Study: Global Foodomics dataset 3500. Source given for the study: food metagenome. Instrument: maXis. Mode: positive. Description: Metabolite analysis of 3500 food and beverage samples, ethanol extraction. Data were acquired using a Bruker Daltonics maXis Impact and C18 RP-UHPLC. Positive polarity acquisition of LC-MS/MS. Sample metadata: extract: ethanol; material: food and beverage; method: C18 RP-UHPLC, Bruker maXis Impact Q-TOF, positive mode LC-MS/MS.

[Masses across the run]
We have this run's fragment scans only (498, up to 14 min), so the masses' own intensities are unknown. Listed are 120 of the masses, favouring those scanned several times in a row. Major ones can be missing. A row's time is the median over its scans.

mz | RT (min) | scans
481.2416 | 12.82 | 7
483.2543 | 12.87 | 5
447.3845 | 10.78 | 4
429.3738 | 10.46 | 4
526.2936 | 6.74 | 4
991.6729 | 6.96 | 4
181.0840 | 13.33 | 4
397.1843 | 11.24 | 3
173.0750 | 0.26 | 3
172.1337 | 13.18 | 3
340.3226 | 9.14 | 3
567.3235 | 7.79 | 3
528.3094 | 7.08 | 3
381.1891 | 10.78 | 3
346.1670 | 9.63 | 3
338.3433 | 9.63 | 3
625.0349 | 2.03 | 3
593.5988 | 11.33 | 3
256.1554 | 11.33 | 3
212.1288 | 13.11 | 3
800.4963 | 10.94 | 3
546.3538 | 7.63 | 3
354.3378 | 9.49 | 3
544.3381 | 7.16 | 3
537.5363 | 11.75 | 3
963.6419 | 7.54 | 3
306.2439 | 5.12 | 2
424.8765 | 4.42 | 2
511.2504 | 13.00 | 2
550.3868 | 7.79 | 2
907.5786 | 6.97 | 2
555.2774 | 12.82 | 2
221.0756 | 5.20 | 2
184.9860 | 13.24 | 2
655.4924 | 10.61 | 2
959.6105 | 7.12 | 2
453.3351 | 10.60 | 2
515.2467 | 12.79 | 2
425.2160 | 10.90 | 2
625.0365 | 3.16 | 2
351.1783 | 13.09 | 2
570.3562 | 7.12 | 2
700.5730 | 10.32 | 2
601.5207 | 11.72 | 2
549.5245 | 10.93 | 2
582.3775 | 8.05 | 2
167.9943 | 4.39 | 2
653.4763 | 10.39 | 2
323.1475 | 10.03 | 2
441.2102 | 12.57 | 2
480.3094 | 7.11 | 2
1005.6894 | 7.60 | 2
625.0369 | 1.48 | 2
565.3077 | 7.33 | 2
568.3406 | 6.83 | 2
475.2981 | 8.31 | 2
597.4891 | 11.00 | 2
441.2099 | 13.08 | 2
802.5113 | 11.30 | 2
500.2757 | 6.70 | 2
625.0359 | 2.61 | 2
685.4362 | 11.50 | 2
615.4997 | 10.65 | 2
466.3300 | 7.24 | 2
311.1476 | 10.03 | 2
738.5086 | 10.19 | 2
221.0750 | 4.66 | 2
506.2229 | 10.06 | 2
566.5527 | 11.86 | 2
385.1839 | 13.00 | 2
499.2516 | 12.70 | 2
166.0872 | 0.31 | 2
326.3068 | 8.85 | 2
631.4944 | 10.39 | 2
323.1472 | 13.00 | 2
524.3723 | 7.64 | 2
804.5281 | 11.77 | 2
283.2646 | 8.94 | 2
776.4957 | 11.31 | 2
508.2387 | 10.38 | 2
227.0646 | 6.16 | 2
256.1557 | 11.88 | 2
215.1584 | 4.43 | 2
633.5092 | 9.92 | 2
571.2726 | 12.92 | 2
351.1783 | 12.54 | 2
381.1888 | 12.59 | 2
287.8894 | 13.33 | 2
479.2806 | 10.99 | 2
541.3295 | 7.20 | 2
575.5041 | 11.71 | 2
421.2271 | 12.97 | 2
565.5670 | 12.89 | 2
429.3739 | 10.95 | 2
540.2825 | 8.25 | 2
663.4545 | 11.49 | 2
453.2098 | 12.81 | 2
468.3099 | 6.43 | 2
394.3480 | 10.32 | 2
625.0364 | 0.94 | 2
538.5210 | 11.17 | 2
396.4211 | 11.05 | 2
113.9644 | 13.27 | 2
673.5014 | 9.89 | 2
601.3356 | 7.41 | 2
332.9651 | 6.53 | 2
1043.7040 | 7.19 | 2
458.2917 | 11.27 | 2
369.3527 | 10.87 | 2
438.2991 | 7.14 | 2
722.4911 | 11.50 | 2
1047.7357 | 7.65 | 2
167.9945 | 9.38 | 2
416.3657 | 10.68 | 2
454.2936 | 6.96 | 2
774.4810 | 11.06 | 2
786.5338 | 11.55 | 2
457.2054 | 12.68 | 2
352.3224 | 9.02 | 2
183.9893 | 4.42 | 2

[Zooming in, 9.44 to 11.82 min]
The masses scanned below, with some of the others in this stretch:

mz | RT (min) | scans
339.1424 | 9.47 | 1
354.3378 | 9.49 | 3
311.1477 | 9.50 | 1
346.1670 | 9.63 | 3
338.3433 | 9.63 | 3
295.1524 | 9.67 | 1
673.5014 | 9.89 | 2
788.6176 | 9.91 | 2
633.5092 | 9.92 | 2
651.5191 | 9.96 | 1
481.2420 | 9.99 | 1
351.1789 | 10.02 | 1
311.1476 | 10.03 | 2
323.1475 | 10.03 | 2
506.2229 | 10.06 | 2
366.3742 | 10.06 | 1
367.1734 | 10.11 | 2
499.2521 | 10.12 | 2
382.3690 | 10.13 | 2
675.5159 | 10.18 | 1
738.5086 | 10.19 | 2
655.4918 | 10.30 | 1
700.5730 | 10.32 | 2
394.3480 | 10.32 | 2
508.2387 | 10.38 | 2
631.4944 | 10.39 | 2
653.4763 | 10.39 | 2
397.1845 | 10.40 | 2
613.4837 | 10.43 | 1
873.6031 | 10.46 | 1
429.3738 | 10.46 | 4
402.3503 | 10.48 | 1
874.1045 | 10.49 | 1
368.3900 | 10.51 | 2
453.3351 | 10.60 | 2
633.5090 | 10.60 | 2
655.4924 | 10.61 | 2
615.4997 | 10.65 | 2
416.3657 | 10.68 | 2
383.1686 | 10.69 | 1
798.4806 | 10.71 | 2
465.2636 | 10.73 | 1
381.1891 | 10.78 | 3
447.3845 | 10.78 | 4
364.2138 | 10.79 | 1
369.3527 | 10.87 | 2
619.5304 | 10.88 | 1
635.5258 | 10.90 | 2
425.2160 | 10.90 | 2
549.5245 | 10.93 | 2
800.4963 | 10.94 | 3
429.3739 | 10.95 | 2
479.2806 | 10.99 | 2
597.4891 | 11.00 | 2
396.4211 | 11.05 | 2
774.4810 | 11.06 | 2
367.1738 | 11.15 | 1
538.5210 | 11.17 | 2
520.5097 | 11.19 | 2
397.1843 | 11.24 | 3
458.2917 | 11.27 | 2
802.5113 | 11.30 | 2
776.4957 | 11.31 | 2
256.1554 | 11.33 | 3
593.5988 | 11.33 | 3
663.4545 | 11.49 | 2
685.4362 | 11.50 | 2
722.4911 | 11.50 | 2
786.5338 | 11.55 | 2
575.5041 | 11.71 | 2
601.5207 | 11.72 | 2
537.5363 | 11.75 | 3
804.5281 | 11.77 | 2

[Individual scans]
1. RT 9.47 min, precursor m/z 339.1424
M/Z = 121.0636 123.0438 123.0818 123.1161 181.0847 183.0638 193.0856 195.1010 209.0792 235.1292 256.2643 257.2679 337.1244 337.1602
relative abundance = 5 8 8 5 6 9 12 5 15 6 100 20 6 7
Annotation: Neutral losses: C6H10O4 to 193.0856. Fragments with one fitting formula: 123.0818 C8H11O+.

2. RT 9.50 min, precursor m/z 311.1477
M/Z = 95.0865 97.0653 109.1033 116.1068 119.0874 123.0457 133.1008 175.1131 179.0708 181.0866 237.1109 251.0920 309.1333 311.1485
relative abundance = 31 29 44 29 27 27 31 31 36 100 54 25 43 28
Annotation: Tentative composition C14H24NaO6+. A better scan would help confirm this. Estimated probability 0.77.
Assigned peaks: 311.1485 C14H24NaO6+ (precursor); 251.0920 C11H16NaO5+ loss of C3H8O; 181.0866 C10H13O3+; 175.1131 C12H15O+; 119.0874 C9H11+; 97.0653 C6H9O+; 95.0865 C7H11+

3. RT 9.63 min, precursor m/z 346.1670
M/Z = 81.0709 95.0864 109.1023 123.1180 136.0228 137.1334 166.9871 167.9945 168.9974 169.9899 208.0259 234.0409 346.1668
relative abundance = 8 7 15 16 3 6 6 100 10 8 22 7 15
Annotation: Tentative composition C19H24NO5+. The call may need more than this one scan. Estimated probability 0.69.
Assigned peaks: 346.1668 C19H24NO5+ (precursor); 234.0409 C11H8NO5+; 208.0259 C9H6NO5+; 137.1334 C10H17+; 123.1180 C9H15+; 109.1023 C8H13+; 95.0864 C7H11+; 81.0709 C6H9+

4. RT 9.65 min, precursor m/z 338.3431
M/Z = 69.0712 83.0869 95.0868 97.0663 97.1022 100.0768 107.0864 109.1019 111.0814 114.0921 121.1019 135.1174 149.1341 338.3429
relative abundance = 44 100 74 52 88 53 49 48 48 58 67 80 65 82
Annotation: C22H44NO+; most likely C22H43NO as [M+H]+. No structure assigned. Estimated probability 0.96.
Assigned peaks: 338.3429 C22H44NO+ (precursor); 149.1341 C11H17+; 135.1174 C10H15+; 121.1019 C9H13+; 114.0921 C6H12NO+; 111.0814 C7H11O+; 109.1019 C8H13+; 107.0864 C8H11+; 100.0768 C5H10NO+; 97.1022 C7H13+; 97.0663 C6H9O+; 95.0868 C7H11+; 83.0869 C6H11+; 69.0712 C5H9+

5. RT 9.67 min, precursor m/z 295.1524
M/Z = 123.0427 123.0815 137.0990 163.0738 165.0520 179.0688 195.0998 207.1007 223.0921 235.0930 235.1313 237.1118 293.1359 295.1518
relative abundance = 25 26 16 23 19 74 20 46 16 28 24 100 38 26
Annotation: Neutral losses: C2H4O2 to 235.1313. Fragments with one fitting formula: 123.0815 C8H11O+.

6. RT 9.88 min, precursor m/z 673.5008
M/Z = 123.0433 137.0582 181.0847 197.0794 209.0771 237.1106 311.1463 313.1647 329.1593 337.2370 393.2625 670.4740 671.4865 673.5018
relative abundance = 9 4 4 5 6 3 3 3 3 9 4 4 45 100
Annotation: Tentative composition C39H70NaO7+.

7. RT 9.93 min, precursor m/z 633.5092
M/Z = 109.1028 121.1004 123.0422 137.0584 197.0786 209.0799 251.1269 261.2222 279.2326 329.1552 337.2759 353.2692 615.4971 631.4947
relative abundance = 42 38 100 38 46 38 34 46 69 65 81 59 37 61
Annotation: The ion is C39H69O6+. A better scan would help confirm this.

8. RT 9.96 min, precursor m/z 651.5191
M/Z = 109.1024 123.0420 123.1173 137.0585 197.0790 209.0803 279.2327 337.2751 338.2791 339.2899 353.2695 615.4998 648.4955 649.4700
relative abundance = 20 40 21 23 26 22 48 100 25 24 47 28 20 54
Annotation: Tentative composition C39H71O7+. This ion alone may not settle the call.

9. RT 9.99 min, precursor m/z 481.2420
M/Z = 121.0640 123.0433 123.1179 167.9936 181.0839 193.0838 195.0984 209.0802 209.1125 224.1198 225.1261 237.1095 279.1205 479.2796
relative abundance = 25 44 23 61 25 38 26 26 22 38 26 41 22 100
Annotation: Tentative composition C23H38NaO9+. A better scan would help confirm this.

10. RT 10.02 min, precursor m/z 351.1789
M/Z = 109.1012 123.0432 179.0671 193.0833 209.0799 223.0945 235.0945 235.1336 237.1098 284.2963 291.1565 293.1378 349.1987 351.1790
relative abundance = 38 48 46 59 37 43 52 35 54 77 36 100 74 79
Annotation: Tentative composition C17H28NaO6+. A better scan would help confirm this. Estimated probability 0.52.
Assigned peaks: 351.1790 C17H28NaO6+ (precursor); 293.1378 C14H22NaO5+ loss of C3H6O; 235.1336 C14H19O3+; 235.0945 C11H16NaO4+; 223.0945 C10H16NaO4+; 109.1012 C8H13+

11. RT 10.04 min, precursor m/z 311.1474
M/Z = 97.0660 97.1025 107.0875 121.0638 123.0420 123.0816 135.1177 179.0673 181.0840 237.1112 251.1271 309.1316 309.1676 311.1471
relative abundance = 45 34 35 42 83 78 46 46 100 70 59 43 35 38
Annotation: Tentative composition C14H24NaO6+. Estimated probability 0.77.
Assigned peaks: 311.1471 C14H24NaO6+ (precursor); 251.1271 C12H20NaO4+ loss of C2H4O2; 181.0840 C8H14NaO3+; 135.1177 C10H15+; 123.0816 C8H11O+; 121.0638 C6H10NaO+; 97.1025 C7H13+; 97.0660 C6H9O+

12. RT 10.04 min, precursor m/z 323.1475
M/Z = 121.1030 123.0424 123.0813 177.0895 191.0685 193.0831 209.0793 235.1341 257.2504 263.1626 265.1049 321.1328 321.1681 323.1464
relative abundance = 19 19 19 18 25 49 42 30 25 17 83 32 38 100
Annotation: Neutral losses: C6H10O4 to 177.0895.

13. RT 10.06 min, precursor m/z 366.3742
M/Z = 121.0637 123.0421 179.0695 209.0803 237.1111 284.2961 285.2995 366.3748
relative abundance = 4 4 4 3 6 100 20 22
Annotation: Likely N-cyclohexyloctadecanamide, CCCCCCCCCCCCCCCCCC(=O)NC1CCCCC1 or a close isomer (C24H47NO, [M+H]+). A better scan would help confirm this. Estimated probability 0.73.
Assigned peaks: 366.3748 C24H48NO+ (precursor); 284.2961 C18H38NO+ loss of C6H10

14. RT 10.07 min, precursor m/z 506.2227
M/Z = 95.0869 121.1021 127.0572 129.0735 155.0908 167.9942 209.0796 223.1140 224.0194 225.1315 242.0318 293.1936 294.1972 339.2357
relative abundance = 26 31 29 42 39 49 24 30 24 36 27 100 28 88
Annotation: Fragments with one fitting formula: 121.1021 C9H13+, 95.0869 C7H11+.

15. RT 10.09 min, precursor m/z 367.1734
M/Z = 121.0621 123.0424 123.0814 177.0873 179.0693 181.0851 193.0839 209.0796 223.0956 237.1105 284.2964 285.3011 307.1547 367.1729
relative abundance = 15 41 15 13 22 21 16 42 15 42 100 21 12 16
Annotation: Tentative composition C17H28NaO7+. The call may need more than this one scan. Estimated probability 0.69.
Assigned peaks: 367.1729 C17H28NaO7+ (precursor); 307.1547 C15H24NaO5+ loss of C2H4O2; 223.0956 C10H16NaO4+; 193.0839 C9H14NaO3+; 181.0851 C8H14NaO3+; 179.0693 C8H12NaO3+; 123.0814 C8H11O+

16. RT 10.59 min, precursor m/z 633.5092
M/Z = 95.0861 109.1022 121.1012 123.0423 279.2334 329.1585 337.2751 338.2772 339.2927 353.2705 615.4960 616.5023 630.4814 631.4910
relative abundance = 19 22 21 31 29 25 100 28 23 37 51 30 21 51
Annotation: Tentatively CCCCCC=CCC=CCCCCCCCC(=O)OCC(COO)OC(=O)CCCCCCCC=CCC=CCCCCC or a related isomer (C39H68O6, [M+H]+).

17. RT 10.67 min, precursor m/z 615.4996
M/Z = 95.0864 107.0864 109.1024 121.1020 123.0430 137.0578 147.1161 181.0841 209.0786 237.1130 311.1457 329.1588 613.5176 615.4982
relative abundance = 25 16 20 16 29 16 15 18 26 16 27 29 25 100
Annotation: Comes out with scan 16, and the two masses fit one molecule, C39H68O6, as [M+H]+ there and [M+H-H2O]+ here. The ion is then C39H67O5+.

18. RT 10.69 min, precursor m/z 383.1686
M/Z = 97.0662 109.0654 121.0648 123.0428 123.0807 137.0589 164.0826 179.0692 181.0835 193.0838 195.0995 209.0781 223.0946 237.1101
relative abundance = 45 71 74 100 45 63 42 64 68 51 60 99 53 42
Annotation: Tentative composition C19H27O8+. The call may need more than this one scan.

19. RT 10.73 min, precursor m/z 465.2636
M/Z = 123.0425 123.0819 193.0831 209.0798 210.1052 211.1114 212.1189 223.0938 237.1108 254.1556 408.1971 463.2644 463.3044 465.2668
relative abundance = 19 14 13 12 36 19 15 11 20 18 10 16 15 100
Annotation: Fragments with one fitting formula: 123.0819 C8H11O+.

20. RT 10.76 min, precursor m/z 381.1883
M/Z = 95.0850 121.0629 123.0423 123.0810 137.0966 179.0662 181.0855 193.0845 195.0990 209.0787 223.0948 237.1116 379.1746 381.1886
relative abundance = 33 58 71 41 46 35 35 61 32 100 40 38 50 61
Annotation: Unassigned.

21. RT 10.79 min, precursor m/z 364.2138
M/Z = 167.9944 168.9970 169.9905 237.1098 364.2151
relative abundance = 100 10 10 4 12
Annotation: C21H34NS2+; most likely C21H33NS2 as [M+H]+. No structure assigned. Estimated probability 0.75.
Assigned peaks: 364.2151 C21H34NS2+ (precursor); 167.9944 C7H6NS2+
Structure candidates for C21H33NS2 [M+H]+, most likely first: CCCCCCCCCCCCCCSc1nc2ccccc2s1 (in silico): 20%; not listed: 80%

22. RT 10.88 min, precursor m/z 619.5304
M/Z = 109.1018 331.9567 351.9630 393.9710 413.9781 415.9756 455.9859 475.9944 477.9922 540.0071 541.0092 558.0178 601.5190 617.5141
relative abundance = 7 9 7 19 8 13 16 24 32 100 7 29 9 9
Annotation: Tentative composition C39H71O5+. Some main peaks are unassigned, so the spectrum may be mixed.

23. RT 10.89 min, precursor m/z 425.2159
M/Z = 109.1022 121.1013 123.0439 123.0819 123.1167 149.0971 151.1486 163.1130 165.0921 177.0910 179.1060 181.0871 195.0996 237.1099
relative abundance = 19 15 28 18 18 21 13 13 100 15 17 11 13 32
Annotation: C20H34NaO8+; most likely C20H34O8 as [M+Na]+. No structure assigned. A better scan would help confirm this. Estimated probability 0.84.
Assigned peaks: 195.0996 C9H16NaO3+; 181.0871 C10H13O3+; 179.1060 C9H16NaO2+; 165.0921 C10H13O2+; 163.1130 C11H15O+; 151.1486 C11H19+; 149.0971 C10H13O+; 123.1167 C9H15+; 123.0819 C8H11O+; 121.1013 C9H13+; 109.1022 C8H13+

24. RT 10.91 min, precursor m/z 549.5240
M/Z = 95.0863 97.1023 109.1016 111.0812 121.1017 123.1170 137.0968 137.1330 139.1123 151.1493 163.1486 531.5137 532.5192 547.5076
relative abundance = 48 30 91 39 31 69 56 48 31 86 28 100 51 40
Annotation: Fragments with one fitting formula: 163.1486 C12H19+, 151.1493 C11H19+, 137.1330 C10H17+, 123.1170 C9H15+, 121.1017 C9H13+, 109.1016 C8H13+, 97.1023 C7H13+, 95.0863 C7H11+.

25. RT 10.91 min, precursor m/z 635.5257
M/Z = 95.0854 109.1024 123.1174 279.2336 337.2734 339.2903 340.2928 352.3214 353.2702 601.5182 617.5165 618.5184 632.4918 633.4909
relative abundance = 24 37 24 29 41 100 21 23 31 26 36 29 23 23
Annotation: Tentative composition C39H71O6+.
Assigned peaks: 617.5165 C39H69O5+ loss of H2O; 353.2702 C21H37O4+; 339.2903 C21H39O3+; 279.2336 C18H31O2+; 123.1174 C9H15+; 109.1024 C8H13+; 95.0854 C7H11+

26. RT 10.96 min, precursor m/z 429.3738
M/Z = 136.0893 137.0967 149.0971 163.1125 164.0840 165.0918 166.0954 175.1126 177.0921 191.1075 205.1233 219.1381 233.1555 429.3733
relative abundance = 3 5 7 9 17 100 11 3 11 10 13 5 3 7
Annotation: C29H49O2+; most likely C29H48O2 as [M+H]+. No structure assigned. Estimated probability 0.74. Likely class: Prenol lipids.
Assigned peaks: 429.3733 C29H49O2+ (precursor); 205.1233 C13H17O2+; 191.1075 C12H15O2+; 177.0921 C11H13O2+; 165.0918 C10H13O2+; 164.0840 C10H12O2+•; 163.1125 C11H15O+; 149.0971 C10H13O+; 137.0967 C9H13O+

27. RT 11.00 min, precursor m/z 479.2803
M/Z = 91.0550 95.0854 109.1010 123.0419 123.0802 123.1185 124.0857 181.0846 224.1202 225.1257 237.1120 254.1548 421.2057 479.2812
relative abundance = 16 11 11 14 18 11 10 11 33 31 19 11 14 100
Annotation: Fragments with one fitting formula: 123.1185 C9H15+, 95.0854 C7H11+, 91.0550 C7H7+.

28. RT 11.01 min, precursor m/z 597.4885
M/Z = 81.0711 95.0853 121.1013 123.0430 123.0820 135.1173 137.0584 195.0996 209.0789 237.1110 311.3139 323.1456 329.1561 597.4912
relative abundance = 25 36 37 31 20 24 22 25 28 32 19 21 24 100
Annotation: Tentative composition C39H65O4+. This ion alone may not settle the call.

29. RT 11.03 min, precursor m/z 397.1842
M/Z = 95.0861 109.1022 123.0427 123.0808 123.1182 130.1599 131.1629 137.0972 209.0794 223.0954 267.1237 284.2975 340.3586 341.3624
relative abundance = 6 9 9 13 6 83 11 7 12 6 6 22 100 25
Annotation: Tentative composition C18H30NaO8+. The call may need more than this one scan.

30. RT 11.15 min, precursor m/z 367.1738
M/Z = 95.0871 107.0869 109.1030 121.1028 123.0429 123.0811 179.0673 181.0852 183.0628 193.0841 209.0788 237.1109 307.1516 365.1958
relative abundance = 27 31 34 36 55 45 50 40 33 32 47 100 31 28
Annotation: Tentative composition C17H28NaO7+. The call may need more than this one scan. Estimated probability 0.69.
Assigned peaks: 193.0841 C9H14NaO3+; 181.0852 C8H14NaO3+; 123.0811 C8H11O+; 121.1028 C9H13+; 107.0869 C8H11+; 95.0871 C7H11+

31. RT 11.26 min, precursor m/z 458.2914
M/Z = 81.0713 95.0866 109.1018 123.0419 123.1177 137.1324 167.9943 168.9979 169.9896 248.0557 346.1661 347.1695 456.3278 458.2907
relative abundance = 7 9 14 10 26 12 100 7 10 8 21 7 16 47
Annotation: Tentative composition C27H40NO5+. The call may need more than this one scan. Estimated probability 0.61.
Assigned peaks: 458.2907 C27H40NO5+ (precursor); 346.1661 C19H24NO5+; 248.0557 C12H10NO5+; 123.1177 C9H15+; 109.1018 C8H13+; 95.0866 C7H11+; 81.0713 C6H9+

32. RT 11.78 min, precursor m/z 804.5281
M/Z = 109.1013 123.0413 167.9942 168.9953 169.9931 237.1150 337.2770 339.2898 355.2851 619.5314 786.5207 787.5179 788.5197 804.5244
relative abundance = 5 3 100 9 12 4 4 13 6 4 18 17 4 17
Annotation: Neutral losses: H2O to 786.5207. Fragments with one fitting formula: 109.1013 C8H13+.

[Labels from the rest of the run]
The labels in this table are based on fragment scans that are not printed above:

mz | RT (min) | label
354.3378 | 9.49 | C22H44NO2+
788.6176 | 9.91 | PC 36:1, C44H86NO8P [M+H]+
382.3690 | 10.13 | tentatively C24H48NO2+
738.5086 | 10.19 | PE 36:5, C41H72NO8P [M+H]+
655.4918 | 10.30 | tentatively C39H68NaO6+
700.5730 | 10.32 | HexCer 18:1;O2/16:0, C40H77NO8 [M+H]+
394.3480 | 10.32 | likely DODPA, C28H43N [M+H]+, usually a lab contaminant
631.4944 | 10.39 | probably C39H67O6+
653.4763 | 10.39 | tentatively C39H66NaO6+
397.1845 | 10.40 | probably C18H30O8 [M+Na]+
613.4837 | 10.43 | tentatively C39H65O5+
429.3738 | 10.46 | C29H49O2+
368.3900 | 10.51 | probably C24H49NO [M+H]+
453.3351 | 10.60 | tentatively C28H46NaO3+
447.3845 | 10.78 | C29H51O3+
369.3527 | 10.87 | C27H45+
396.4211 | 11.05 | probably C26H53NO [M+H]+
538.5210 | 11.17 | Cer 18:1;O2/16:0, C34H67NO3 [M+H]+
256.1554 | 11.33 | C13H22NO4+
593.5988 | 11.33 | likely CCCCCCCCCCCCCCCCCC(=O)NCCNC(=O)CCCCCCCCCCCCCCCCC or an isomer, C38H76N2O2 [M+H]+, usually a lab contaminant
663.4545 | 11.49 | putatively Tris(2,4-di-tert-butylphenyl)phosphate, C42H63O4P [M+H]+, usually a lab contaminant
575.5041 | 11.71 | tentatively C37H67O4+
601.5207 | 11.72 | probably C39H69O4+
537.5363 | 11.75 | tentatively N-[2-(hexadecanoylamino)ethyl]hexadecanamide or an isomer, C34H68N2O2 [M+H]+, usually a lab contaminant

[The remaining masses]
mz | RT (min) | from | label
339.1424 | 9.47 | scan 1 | not assigned
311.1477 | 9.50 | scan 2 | tentatively C14H24NaO6+
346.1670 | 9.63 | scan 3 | tentatively C19H24NO5+
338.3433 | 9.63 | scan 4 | probably C22H43NO [M+H]+
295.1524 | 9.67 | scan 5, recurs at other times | not assigned (perhaps background, or a peak's tail)
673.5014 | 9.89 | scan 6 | tentatively C39H70NaO7+
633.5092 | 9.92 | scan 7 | probably C39H69O6+
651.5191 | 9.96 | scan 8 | tentatively C39H71O7+
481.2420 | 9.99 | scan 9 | tentatively C23H38NaO9+
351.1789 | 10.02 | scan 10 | tentatively C17H28NaO6+
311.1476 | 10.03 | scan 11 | tentatively C14H24NaO6+
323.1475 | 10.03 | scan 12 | not assigned
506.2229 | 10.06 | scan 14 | not assigned
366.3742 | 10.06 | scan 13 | likely N-cyclohexyloctadecanamide or an isomer, C24H47NO [M+H]+, usually a lab contaminant
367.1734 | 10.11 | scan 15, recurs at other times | tentatively C17H28NaO7+ (perhaps background, or a peak's tail)
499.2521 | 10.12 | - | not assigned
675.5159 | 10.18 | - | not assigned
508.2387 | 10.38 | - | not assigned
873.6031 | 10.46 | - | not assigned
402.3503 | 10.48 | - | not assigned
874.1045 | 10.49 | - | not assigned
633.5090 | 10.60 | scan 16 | tentatively CCCCCC=CCC=CCCCCCCCC(=O)OCC(COO)OC(=O)CCCCCCCC=CCC=CCCCCC or an isomer, C39H68O6 [M+H]+
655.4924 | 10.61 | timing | probably [M+Na]+ of the molecule that gives 633.5090 (C39H68O6)
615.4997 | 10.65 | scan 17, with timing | probably [M+H-H2O]+ of the molecule that gives 633.5090 (C39H68O6)
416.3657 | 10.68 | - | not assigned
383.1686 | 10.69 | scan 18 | tentatively C19H27O8+
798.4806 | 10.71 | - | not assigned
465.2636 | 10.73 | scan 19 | not assigned
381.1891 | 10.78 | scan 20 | not assigned
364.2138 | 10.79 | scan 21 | probably C21H33NS2 [M+H]+
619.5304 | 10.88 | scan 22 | tentatively C39H71O5+ (the spectrum may be mixed)
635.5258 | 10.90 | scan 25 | tentatively C39H71O6+
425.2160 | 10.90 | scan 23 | probably C20H34O8 [M+Na]+
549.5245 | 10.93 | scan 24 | not assigned
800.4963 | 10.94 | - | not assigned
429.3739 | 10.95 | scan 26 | probably C29H48O2 [M+H]+
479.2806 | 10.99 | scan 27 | not assigned
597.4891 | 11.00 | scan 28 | tentatively C39H65O4+
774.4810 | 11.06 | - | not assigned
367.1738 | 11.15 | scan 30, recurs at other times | tentatively C17H28NaO7+ (perhaps background, or a peak's tail)
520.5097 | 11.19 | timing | probably [M+H-H2O]+ of the molecule that gives 538.5210 (Cer 18:1;O2/16:0)
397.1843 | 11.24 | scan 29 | tentatively C18H30NaO8+
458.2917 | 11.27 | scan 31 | tentatively C27H40NO5+
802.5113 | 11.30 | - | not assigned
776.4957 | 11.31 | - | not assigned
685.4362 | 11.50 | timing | probably [M+Na]+ of the molecule that gives 663.4545 (putatively Tris(2,4-di-tert-butylphenyl)phosphate), usually a lab contaminant
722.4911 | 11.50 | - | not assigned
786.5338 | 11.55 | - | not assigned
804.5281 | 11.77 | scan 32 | not assigned

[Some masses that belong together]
- At 10.60 min, 3 masses probably come from one molecule, tentatively CCCCCC=CCC=CCCCCCCCC(=O)OCC(COO)OC(=O)CCCCCCCC=CCC=CCCCCC or an isomer (C39H68O6): 633.5090 [M+H]+, 655.4924 [M+Na]+ and 615.4997 [M+H-H2O]+.
- At 11.17 min, 2 masses probably come from one molecule, Cer 18:1;O2/16:0 (C34H67NO3): 538.5210 [M+H]+ and 520.5097 [M+H-H2O]+.
- At 11.49 min, 2 masses probably come from one molecule, putatively Tris(2,4-di-tert-butylphenyl)phosphate (C42H63O4P), usually a lab contaminant: 663.4545 [M+H]+ and 685.4362 [M+Na]+.